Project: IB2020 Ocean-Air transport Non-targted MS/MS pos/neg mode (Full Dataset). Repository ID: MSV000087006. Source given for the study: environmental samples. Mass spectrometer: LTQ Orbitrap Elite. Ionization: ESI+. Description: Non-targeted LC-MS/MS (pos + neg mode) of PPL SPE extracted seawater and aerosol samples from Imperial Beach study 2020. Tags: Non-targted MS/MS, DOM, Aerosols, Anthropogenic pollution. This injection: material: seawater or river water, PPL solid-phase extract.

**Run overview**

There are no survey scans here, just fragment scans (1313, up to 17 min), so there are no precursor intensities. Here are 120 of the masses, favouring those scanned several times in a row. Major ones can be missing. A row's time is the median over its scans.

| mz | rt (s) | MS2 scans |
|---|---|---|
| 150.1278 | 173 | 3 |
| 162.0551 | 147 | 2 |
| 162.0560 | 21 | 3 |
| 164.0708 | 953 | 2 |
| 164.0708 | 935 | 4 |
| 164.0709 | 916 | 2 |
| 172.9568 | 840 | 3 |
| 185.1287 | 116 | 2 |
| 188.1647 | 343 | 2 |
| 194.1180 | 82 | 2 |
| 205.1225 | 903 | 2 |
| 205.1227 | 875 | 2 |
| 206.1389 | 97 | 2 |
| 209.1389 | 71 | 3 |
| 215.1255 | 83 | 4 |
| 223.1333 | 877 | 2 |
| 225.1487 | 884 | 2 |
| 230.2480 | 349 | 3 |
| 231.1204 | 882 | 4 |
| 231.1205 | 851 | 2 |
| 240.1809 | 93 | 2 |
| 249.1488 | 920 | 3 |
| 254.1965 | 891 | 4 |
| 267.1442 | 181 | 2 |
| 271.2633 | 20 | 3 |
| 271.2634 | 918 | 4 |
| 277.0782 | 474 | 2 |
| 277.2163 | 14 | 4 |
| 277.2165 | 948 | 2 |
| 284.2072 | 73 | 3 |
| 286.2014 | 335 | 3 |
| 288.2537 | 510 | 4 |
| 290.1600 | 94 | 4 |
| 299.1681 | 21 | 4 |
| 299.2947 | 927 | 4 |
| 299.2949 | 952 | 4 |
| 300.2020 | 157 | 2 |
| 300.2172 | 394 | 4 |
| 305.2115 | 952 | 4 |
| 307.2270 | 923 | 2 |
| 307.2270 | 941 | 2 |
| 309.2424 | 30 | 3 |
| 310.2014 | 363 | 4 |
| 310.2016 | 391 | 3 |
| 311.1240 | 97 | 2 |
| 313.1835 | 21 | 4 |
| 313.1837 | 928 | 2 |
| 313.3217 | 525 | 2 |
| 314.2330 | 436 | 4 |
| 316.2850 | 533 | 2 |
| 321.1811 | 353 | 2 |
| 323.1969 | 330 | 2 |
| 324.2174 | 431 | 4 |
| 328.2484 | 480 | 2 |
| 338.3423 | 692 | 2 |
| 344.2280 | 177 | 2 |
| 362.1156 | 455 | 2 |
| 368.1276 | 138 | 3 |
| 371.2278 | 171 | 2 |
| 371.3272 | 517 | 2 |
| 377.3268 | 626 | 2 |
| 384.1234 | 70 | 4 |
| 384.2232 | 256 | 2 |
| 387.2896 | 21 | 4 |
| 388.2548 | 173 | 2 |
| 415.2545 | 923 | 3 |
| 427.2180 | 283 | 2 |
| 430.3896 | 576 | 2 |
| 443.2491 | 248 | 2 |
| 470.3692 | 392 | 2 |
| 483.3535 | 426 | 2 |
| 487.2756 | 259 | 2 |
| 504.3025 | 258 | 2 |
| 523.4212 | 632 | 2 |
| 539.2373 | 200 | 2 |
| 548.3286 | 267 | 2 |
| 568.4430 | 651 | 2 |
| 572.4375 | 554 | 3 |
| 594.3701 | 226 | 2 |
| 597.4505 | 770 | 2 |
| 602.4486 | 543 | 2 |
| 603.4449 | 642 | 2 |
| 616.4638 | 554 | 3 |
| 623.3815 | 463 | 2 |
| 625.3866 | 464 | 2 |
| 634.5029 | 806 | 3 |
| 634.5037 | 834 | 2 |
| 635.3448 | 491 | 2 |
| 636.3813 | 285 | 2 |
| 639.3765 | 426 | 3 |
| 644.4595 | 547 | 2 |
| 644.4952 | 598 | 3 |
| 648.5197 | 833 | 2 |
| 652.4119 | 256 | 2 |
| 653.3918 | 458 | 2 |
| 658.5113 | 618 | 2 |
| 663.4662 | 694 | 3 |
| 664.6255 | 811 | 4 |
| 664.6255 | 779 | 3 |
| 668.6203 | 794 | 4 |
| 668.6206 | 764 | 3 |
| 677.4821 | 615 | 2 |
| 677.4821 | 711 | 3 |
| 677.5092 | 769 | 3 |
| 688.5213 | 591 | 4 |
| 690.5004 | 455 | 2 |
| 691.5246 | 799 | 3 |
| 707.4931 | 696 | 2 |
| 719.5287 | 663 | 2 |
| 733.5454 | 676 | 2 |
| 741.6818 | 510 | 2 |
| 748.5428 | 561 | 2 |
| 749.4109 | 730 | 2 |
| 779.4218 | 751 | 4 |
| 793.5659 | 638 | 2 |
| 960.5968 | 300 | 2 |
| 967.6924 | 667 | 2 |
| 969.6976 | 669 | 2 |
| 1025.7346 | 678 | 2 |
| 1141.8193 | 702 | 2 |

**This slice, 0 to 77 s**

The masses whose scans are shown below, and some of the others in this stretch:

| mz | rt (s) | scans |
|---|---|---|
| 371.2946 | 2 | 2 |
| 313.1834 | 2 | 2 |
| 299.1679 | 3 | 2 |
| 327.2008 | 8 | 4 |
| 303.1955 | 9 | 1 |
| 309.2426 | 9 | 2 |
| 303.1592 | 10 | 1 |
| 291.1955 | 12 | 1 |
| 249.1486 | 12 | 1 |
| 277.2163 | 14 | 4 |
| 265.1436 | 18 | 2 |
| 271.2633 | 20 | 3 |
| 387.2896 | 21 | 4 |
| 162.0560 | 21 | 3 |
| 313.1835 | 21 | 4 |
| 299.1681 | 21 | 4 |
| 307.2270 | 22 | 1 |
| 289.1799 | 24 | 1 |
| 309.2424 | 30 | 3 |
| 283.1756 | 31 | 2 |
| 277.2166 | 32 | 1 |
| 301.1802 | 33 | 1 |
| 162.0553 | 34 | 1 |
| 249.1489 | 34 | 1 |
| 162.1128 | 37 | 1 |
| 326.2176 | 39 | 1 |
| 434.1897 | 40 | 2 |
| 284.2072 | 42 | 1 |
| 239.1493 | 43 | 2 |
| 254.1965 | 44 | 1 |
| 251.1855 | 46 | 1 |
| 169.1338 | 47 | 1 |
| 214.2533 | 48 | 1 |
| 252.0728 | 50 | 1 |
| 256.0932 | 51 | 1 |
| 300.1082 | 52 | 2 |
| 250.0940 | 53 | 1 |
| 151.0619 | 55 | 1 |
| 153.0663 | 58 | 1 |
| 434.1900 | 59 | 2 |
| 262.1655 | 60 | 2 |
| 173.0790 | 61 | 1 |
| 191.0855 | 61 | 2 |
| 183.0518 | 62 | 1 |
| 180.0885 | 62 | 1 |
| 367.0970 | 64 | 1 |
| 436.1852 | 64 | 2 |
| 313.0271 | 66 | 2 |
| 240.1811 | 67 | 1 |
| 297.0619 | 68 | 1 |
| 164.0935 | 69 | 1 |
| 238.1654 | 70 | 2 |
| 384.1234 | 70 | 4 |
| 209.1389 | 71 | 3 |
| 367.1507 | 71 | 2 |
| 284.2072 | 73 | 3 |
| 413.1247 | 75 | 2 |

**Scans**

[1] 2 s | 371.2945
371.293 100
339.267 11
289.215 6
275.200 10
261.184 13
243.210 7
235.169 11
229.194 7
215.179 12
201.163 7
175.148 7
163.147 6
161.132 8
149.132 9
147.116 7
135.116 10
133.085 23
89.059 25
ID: [M+H-2H2O]+ of C25H42O4; probably Methyl Deoxycholate, COC(=O)CCC(C)C1CCC2C3CCC4CC(O)CCC4(C)C3CC(O)C12C or a near isomer. Confidence 0.74. Class: Steroids and steroid derivatives.
Annotated peaks:
371.293 = C25H39O2+ (precursor)
339.267 = C24H35O+ (loss of CH4O)
289.215 = C19H29O2+ (loss of C6H10)
275.200 = C18H27O2+ (loss of C7H12)
261.184 = C17H25O2+
243.210 = C18H27+
235.169 = C15H23O2+
229.194 = C17H25+
215.179 = C16H23+
201.163 = C15H21+
175.148 = C13H19+
163.147 = C12H19+
161.132 = C12H17+
149.132 = C11H17+
147.116 = C11H15+
135.116 = C10H15+
Possible structures for C25H42O4 [M+H-2H2O]+ (probability):
Methyl Deoxycholate, COC(=O)CCC(C)C1CCC2C3CCC4CC(O)CCC4(C)C3CC(O)C12C (12%)
COC(=O)CCC(C)C1CCC2C3C(O)CC4CC(O)CCC4(C)C3CCC12C (4%)
none of these (84%)

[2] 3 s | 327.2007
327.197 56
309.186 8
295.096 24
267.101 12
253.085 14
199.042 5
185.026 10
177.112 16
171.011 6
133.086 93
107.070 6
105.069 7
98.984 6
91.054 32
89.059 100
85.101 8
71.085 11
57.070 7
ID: Low-mass fragments fit 133.086 C6H13O3+, 107.070 C4H11O3+, 105.069 C8H9+, 91.054 C7H7+, 89.059 C4H9O2+, 85.101 C6H13+, 71.085 C5H11+, 57.070 C4H9+. Ranked ion formulas (unconfirmed): C14H31O8+, score 0.41. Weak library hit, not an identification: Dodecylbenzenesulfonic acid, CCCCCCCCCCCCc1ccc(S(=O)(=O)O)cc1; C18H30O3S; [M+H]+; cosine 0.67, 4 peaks.

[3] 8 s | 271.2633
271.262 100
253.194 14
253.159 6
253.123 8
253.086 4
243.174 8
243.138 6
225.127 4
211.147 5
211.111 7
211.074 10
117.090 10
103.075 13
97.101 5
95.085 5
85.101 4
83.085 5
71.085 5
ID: The ion is C17H35O2+. This scan alone may not settle the call.

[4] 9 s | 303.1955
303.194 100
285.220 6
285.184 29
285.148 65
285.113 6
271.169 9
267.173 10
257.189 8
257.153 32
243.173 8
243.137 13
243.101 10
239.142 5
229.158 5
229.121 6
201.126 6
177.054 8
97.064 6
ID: The ion is C19H27O3+. Confidence 0.92.
Annotated peaks:
303.194 = C19H27O3+ (precursor)
285.184 = C19H25O2+ (loss of H2O)
271.169 = C18H23O2+ (loss of CH4O)
267.173 = C19H23O+ (loss of 2 H2O)
257.189 = C18H25O+ (loss of CH2O2)
257.153 = C17H21O2+ (loss of C2H6O)
243.173 = C17H23O+ (loss of C2H4O2)
243.137 = C16H19O2+ (loss of C3H8O)
239.142 = C17H19O+
229.158 = C16H21O+ (loss of C3H6O2)
229.121 = C15H17O2+ (loss of C4H10O)
201.126 = C14H17O+
177.054 = C10H9O3+
97.064 = C6H9O+
Possible structures for C19H26O3 [M+H]+ (probability):
formestane, CC12CCC3C(CCC4=C(O)C(=O)CCC43C)C1CCC2=O (4%)
9alpha-hydroxy-androst-4-ene-3,17-dione, CC12CCC3(O)C(CCC4=CC(=O)CCC43C)C1CCC2=O (4%)
CC12CCC3C(CC=C4CC(=O)CCC43C)C1CC(O)C2=O (4%)
CC12CCC3C(CCC4=CC(=O)CCC43C)C1CC(=O)OC2 (3%)
none of these (85%)

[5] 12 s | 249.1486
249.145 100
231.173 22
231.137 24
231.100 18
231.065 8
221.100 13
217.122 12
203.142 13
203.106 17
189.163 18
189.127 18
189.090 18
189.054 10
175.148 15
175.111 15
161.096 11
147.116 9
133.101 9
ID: Losses from the precursor: H2O to 231.137, C2H6O to 203.106, C2H4O2 to 189.127, C2H2O3 to 175.148. Low-mass fragments fit 147.116 C11H15+, 133.101 C10H13+. No formula scored well. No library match.

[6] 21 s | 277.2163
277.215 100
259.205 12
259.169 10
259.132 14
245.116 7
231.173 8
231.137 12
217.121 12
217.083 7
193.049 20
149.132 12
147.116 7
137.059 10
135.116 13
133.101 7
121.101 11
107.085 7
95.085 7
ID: The ion is C18H29O2+. Confidence 0.97.
Annotated peaks:
277.215 = C18H29O2+ (precursor)
259.205 = C18H27O+ (loss of H2O)
231.173 = C16H23O+ (loss of C2H6O)
149.132 = C11H17+
147.116 = C11H15+
137.059 = C8H9O2+
135.116 = C10H15+
133.101 = C10H13+
121.101 = C9H13+
107.085 = C8H11+
95.085 = C7H11+

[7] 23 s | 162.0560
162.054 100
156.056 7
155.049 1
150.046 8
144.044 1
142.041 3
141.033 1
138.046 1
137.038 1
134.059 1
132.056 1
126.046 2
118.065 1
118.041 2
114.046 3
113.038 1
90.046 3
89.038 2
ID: The ion is C9H8NO2+.

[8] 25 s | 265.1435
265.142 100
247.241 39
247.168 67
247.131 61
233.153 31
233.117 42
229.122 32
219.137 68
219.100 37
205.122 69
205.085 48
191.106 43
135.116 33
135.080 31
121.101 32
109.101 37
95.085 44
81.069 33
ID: Ion C15H21O4+, likely [M+H]+ of C15H20O4; structure open. Confidence 0.80.
Annotated peaks:
265.142 = C15H21O4+ (precursor)
233.117 = C14H17O3+ (loss of CH4O)
229.122 = C15H17O2+ (loss of 2 H2O)
219.137 = C14H19O2+ (loss of CH2O2)
219.100 = C13H15O3+ (loss of C2H6O)
205.122 = C13H17O2+ (loss of C2H4O2)
205.085 = C12H13O3+ (loss of C3H8O)
191.106 = C12H15O2+ (loss of C3H6O2)
135.116 = C10H15+
135.080 = C9H11O+
121.101 = C9H13+
109.101 = C8H13+
95.085 = C7H11+
81.069 = C6H9+

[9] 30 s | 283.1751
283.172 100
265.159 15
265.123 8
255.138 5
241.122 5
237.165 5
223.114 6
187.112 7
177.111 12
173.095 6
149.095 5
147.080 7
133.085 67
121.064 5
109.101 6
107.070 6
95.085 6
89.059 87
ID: Low-mass fragments fit 133.085 C6H13O3+, 107.070 C4H11O3+, 89.059 C4H9O2+. Ranked ion formulas (unconfirmed): C12H27O7+, score 0.40. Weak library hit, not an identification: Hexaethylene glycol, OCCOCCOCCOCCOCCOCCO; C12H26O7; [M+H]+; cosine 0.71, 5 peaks. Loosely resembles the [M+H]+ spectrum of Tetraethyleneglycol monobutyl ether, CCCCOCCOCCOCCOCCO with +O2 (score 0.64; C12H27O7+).

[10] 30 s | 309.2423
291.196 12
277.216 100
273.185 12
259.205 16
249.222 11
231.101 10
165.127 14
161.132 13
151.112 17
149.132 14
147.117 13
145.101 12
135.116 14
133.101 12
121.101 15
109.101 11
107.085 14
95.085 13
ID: Ion C19H33O3+, likely [M+H]+ of C19H32O3; structure open. Confidence 0.79. Class: Fatty Acyls.
Annotated peaks:
277.216 = C18H29O2+ (loss of CH4O)
259.205 = C18H27O+
165.127 = C11H17O+
161.132 = C12H17+
151.112 = C10H15O+
149.132 = C11H17+
147.117 = C11H15+
145.101 = C11H13+
135.116 = C10H15+
133.101 = C10H13+
121.101 = C9H13+
109.101 = C8H13+
107.085 = C8H11+
95.085 = C7H11+

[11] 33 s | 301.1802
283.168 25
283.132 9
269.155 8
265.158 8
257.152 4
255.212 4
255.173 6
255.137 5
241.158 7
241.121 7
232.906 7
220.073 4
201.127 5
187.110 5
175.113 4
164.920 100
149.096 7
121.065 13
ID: Ion C19H25O3+, likely [M+H]+ of C19H24O3; structure open.

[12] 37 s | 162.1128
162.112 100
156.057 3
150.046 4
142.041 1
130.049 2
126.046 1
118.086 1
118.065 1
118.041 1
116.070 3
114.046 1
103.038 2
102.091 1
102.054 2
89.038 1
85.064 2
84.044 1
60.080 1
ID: Best ion formula, uncertain: C7H16NO3+.

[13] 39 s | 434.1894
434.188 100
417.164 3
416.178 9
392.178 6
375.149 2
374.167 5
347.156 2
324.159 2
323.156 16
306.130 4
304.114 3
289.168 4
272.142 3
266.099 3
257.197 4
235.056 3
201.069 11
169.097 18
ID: Ion C17H32N5O4S2+, likely [M+H]+ of C17H31N5O4S2; structure open. This scan alone may not settle the call. Confidence 0.79.
Annotated peaks:
434.188 = C17H32N5O4S2+ (precursor)
416.178 = C17H30N5O3S2+ (loss of H2O)
392.178 = C15H30N5O3S2+ (loss of C2H2O)
374.167 = C15H28N5O2S2+ (loss of C2H4O2)
347.156 = C14H27N4O2S2+ (loss of C3H5NO2)
323.156 = C12H27N4O2S2+
306.130 = C12H24N3O2S2+
304.114 = C12H22N3O2S2+
289.168 = C12H25N4O2S+
272.142 = C12H22N3O2S+
266.099 = C9H20N3O2S2+
257.197 = C12H25N4O2+
169.097 = C8H13N2O2+

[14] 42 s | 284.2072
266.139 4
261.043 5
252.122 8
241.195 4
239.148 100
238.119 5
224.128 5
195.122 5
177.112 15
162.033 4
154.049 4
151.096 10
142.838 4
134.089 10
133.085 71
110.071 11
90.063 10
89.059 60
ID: Ion C12H30NO6+, likely [M+NH4]+ of C12H26O6; structure open. This scan alone may not settle the call. Confidence 0.81.
Annotated peaks:
239.148 = C10H23O6+ (loss of C2H7N)
195.122 = C8H19O5+ (loss of C4H11NO)
151.096 = C6H15O4+
133.085 = C6H13O3+
89.059 = C4H9O2+

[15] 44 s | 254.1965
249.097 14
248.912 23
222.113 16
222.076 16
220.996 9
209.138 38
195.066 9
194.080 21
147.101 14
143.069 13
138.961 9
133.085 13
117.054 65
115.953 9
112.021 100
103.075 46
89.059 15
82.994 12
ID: Best ion formula, uncertain: C11H28NO5+. This scan alone may not settle the call.

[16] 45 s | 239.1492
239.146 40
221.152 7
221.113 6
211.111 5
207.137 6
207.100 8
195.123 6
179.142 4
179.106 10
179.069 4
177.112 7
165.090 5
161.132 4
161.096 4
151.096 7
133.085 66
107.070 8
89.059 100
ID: [M+H]+ of C10H22O6; best candidate, uncertain: pentaethylene glycol, OCCOCCOCCOCCOCCO. Confidence 0.58. Class: Organooxygen compounds.
Annotated peaks:
239.146 = C10H23O6+ (precursor)
177.112 = C8H17O4+ (loss of C2H6O2)
151.096 = C6H15O4+ (loss of C4H8O2)
133.085 = C6H13O3+
107.070 = C4H11O3+
89.059 = C4H9O2+
Possible structures for C10H22O6 [M+H]+ (probability):
pentaethylene glycol, OCCOCCOCCOCCOCCO (58%)
none of these (42%)

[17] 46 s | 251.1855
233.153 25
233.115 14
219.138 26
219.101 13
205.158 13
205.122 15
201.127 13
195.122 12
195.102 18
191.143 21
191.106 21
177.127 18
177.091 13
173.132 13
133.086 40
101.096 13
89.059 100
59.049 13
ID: Tentatively Tetraethyleneglycol monobutyl ether, CCCCOCCOCCOCCOCCO or a related isomer (C12H26O5, [M+H]+).

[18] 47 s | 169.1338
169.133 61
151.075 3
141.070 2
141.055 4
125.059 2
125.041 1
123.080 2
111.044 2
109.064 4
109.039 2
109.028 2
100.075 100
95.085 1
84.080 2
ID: The ion is C9H17N2O+. Confidence 0.99.
Annotated peaks:
169.133 = C9H17N2O+ (precursor)
100.075 = C5H10NO+ (loss of C4H7N)

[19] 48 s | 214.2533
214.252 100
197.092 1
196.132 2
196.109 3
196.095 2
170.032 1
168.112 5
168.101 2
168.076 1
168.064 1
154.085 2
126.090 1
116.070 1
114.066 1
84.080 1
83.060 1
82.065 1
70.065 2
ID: Best ion formula, uncertain: C14H32N+. This scan alone may not settle the call.

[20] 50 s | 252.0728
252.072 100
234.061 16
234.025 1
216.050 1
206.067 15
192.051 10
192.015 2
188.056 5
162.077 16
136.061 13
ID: [M+H]+ of C9H9N5O4; best candidate, uncertain: 2-(9H-purin-6-ylamino)butanedioic acid, O=C(O)CC(Nc1ncnc2[nH]cnc12)C(=O)O. Confidence 0.69. Class: Carboxylic acids and derivatives.
Annotated peaks:
252.072 = C9H10N5O4+ (precursor)
234.061 = C9H8N5O3+ (loss of H2O)
206.067 = C8H8N5O2+ (loss of CH2O2)
192.051 = C7H6N5O2+ (loss of C2H4O2)
188.056 = C8H6N5O+ (loss of CH2O2 + H2O)
162.077 = C7H8N5+ (loss of C2H2O4)
136.061 = C5H6N5+
Possible structures for C9H9N5O4 [M+H]+ (probability):
2-(9H-purin-6-ylamino)butanedioic acid, O=C(O)CC(Nc1ncnc2[nH]cnc12)C(=O)O (69%)
none of these (31%)

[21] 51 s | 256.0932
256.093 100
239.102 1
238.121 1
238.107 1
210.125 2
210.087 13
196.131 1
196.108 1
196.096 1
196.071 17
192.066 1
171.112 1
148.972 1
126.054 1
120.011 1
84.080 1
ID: Best ion formula, uncertain: C10H14N3O5+. Confidence 0.71.
Annotated peaks:
256.093 = C10H14N3O5+ (precursor)
210.087 = C9H12N3O3+ (loss of CH2O2)
196.071 = C8H10N3O3+ (loss of C2H4O2)
126.054 = C6H8NO2+
84.080 = C5H10N+

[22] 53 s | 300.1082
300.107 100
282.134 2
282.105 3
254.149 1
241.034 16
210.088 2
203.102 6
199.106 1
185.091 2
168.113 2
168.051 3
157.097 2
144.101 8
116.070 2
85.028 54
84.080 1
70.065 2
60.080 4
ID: Ion C13H18NO7+, likely [M+H]+ of C13H17NO7; structure open. Confidence 0.87.
Annotated peaks:
300.107 = C13H18NO7+ (precursor)
241.034 = C10H9O7+ (loss of C3H9N)
144.101 = C7H14NO2+
85.028 = C4H5O2+
60.080 = C3H10N+
Possible structures for C13H17NO7 [M+H]+ (probability):
C[N+](C)(C)CC(CC(=O)[O-])OC(=O)c1ccc(C(=O)O)o1 (in silico) (12%)
C[N+](C)(C)CC(CC(=O)[O-])OC(=O)c1cocc1C(=O)O (in silico) (6%)
none of these (82%)

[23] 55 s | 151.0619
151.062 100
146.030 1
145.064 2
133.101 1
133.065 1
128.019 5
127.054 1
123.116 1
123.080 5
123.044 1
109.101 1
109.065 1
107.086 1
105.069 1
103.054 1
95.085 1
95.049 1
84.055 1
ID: Low-mass fragments fit 123.044 C7H7O2+, 109.065 C7H9O+, 105.069 C8H9+, 103.054 C8H7+, 95.049 C6H7O+, 84.055 C3H6N3+. No formula scored well. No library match.

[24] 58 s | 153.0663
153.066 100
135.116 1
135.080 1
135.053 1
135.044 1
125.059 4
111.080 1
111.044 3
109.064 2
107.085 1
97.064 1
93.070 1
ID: The ion is C7H9N2O2+.

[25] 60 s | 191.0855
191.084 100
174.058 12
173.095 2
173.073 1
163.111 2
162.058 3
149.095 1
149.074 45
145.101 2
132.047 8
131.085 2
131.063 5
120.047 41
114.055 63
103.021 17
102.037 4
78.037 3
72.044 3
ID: Ion C7H15N2O2S+, likely [M+H]+ of C7H14N2O2S; structure open. Confidence 0.90. Class: Carboxylic acids and derivatives.
Annotated peaks:
191.084 = C7H15N2O2S+ (precursor)
174.058 = C7H12NO2S+ (loss of NH3)
162.058 = C6H12NO2S+ (loss of CH3N)
149.074 = C5H13N2OS+ (loss of C2H2O)
132.047 = C5H10NOS+ (loss of C2H5NO)
131.063 = C5H11N2S+ (loss of C2H4O2)
120.047 = C4H10NOS+ (loss of C3H5NO)
114.055 = C5H8NO2+ (loss of C2H7NS)
103.021 = C4H7OS+ (loss of C3H8N2O)
102.037 = C4H8NS+ (loss of C3H7NO2)
78.037 = C2H8NS+
72.044 = C3H6NO+
Possible structures for C7H14N2O2S [M+H]+ (probability):
S-[2-(3-aminopropanoylamino)ethyl] ethanethioate, CC(=O)SCCNC(=O)CCN (38%)
CC(=O)NCCC(=O)SCCN (in silico) (4%)
none of these (58%)

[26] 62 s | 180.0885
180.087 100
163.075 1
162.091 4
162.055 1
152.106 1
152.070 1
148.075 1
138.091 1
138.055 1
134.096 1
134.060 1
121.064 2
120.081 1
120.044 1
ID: Best ion formula, uncertain: C7H10N5O+. The call may need more than this one scan.

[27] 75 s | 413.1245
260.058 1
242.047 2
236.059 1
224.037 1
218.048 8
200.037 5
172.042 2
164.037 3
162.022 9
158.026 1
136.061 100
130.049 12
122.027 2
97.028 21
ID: Ion C15H21N6O6S+, likely [M+H]+ of C15H20N6O6S; structure open. Confidence 0.99. Class: 5'-deoxyribonucleosides.
Annotated peaks:
218.048 = C8H12NO4S+
200.037 = C8H10NO3S+
162.022 = C5H8NO3S+
136.061 = C5H6N5+
130.049 = C5H8NO3+
97.028 = C5H5O2+
Possible structures for C15H20N6O6S [M+H]+ (probability):
CC(=O)NC(CSCC1OC(n2cnc3c(N)ncnc32)C(O)C1O)C(=O)O (in silico) (22%)
none of these (78%)

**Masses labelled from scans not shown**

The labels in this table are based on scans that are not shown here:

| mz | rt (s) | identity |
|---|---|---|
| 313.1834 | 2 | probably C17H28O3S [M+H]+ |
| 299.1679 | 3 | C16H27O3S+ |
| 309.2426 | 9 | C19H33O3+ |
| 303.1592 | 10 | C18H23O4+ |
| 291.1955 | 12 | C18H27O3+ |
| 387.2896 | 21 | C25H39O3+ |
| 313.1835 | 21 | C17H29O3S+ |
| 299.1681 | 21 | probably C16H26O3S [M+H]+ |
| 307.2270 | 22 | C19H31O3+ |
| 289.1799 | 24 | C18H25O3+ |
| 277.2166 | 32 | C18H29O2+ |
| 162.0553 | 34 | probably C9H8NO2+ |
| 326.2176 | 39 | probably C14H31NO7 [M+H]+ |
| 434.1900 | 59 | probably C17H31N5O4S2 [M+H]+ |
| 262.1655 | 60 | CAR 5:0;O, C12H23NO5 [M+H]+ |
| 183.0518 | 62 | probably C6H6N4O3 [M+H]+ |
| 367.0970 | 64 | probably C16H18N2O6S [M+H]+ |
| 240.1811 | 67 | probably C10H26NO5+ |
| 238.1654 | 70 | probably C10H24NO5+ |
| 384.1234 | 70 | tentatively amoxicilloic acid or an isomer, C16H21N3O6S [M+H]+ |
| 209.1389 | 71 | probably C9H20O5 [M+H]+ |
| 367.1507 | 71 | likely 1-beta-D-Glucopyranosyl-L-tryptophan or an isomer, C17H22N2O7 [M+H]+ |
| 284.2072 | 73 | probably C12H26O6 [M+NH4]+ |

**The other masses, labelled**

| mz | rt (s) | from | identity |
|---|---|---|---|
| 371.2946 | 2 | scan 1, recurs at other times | likely Methyl Deoxycholate or an isomer, C25H42O4 [M+H-2H2O]+ (perhaps background, or a peak's tail) |
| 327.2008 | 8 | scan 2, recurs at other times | unknown (perhaps background, or a peak's tail) |
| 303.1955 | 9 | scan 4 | C19H27O3+ |
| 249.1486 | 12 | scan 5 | unknown |
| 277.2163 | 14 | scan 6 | C18H29O2+ |
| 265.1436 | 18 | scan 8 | probably C15H20O4 [M+H]+ |
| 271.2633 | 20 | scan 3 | probably C17H35O2+ |
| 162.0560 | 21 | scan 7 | probably C9H8NO2+ |
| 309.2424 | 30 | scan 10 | probably C19H32O3 [M+H]+ |
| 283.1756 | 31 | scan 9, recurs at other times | unknown (perhaps background, or a peak's tail) |
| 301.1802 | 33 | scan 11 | probably C19H24O3 [M+H]+ |
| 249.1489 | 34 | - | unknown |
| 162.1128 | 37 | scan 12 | tentatively C7H16NO3+ |
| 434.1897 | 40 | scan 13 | probably C17H31N5O4S2 [M+H]+ |
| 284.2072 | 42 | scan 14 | probably C12H26O6 [M+NH4]+ |
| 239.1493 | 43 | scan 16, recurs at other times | tentatively pentaethylene glycol, C10H22O6 [M+H]+, usually a lab contaminant (perhaps background, or a peak's tail) |
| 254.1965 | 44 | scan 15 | tentatively C11H28NO5+ |
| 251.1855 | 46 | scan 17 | tentatively Tetraethyleneglycol monobutyl ether or an isomer, C12H26O5 [M+H]+, usually a lab contaminant |
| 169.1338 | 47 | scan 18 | C9H17N2O+ |
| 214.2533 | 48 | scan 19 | tentatively C14H32N+ |
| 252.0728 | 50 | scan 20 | tentatively 2-(9H-purin-6-ylamino)butanedioic acid, C9H9N5O4 [M+H]+ |
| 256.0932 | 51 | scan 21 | tentatively C10H14N3O5+ |
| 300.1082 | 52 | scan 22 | probably C13H17NO7 [M+H]+ |
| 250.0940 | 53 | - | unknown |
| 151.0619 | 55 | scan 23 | unknown |
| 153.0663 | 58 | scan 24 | probably C7H9N2O2+ |
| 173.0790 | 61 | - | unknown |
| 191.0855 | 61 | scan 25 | probably C7H14N2O2S [M+H]+ |
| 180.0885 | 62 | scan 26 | tentatively C7H10N5O+ |
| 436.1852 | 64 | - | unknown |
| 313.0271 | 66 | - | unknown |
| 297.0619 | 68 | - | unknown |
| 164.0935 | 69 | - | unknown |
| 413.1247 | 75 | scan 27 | probably C15H20N6O6S [M+H]+ |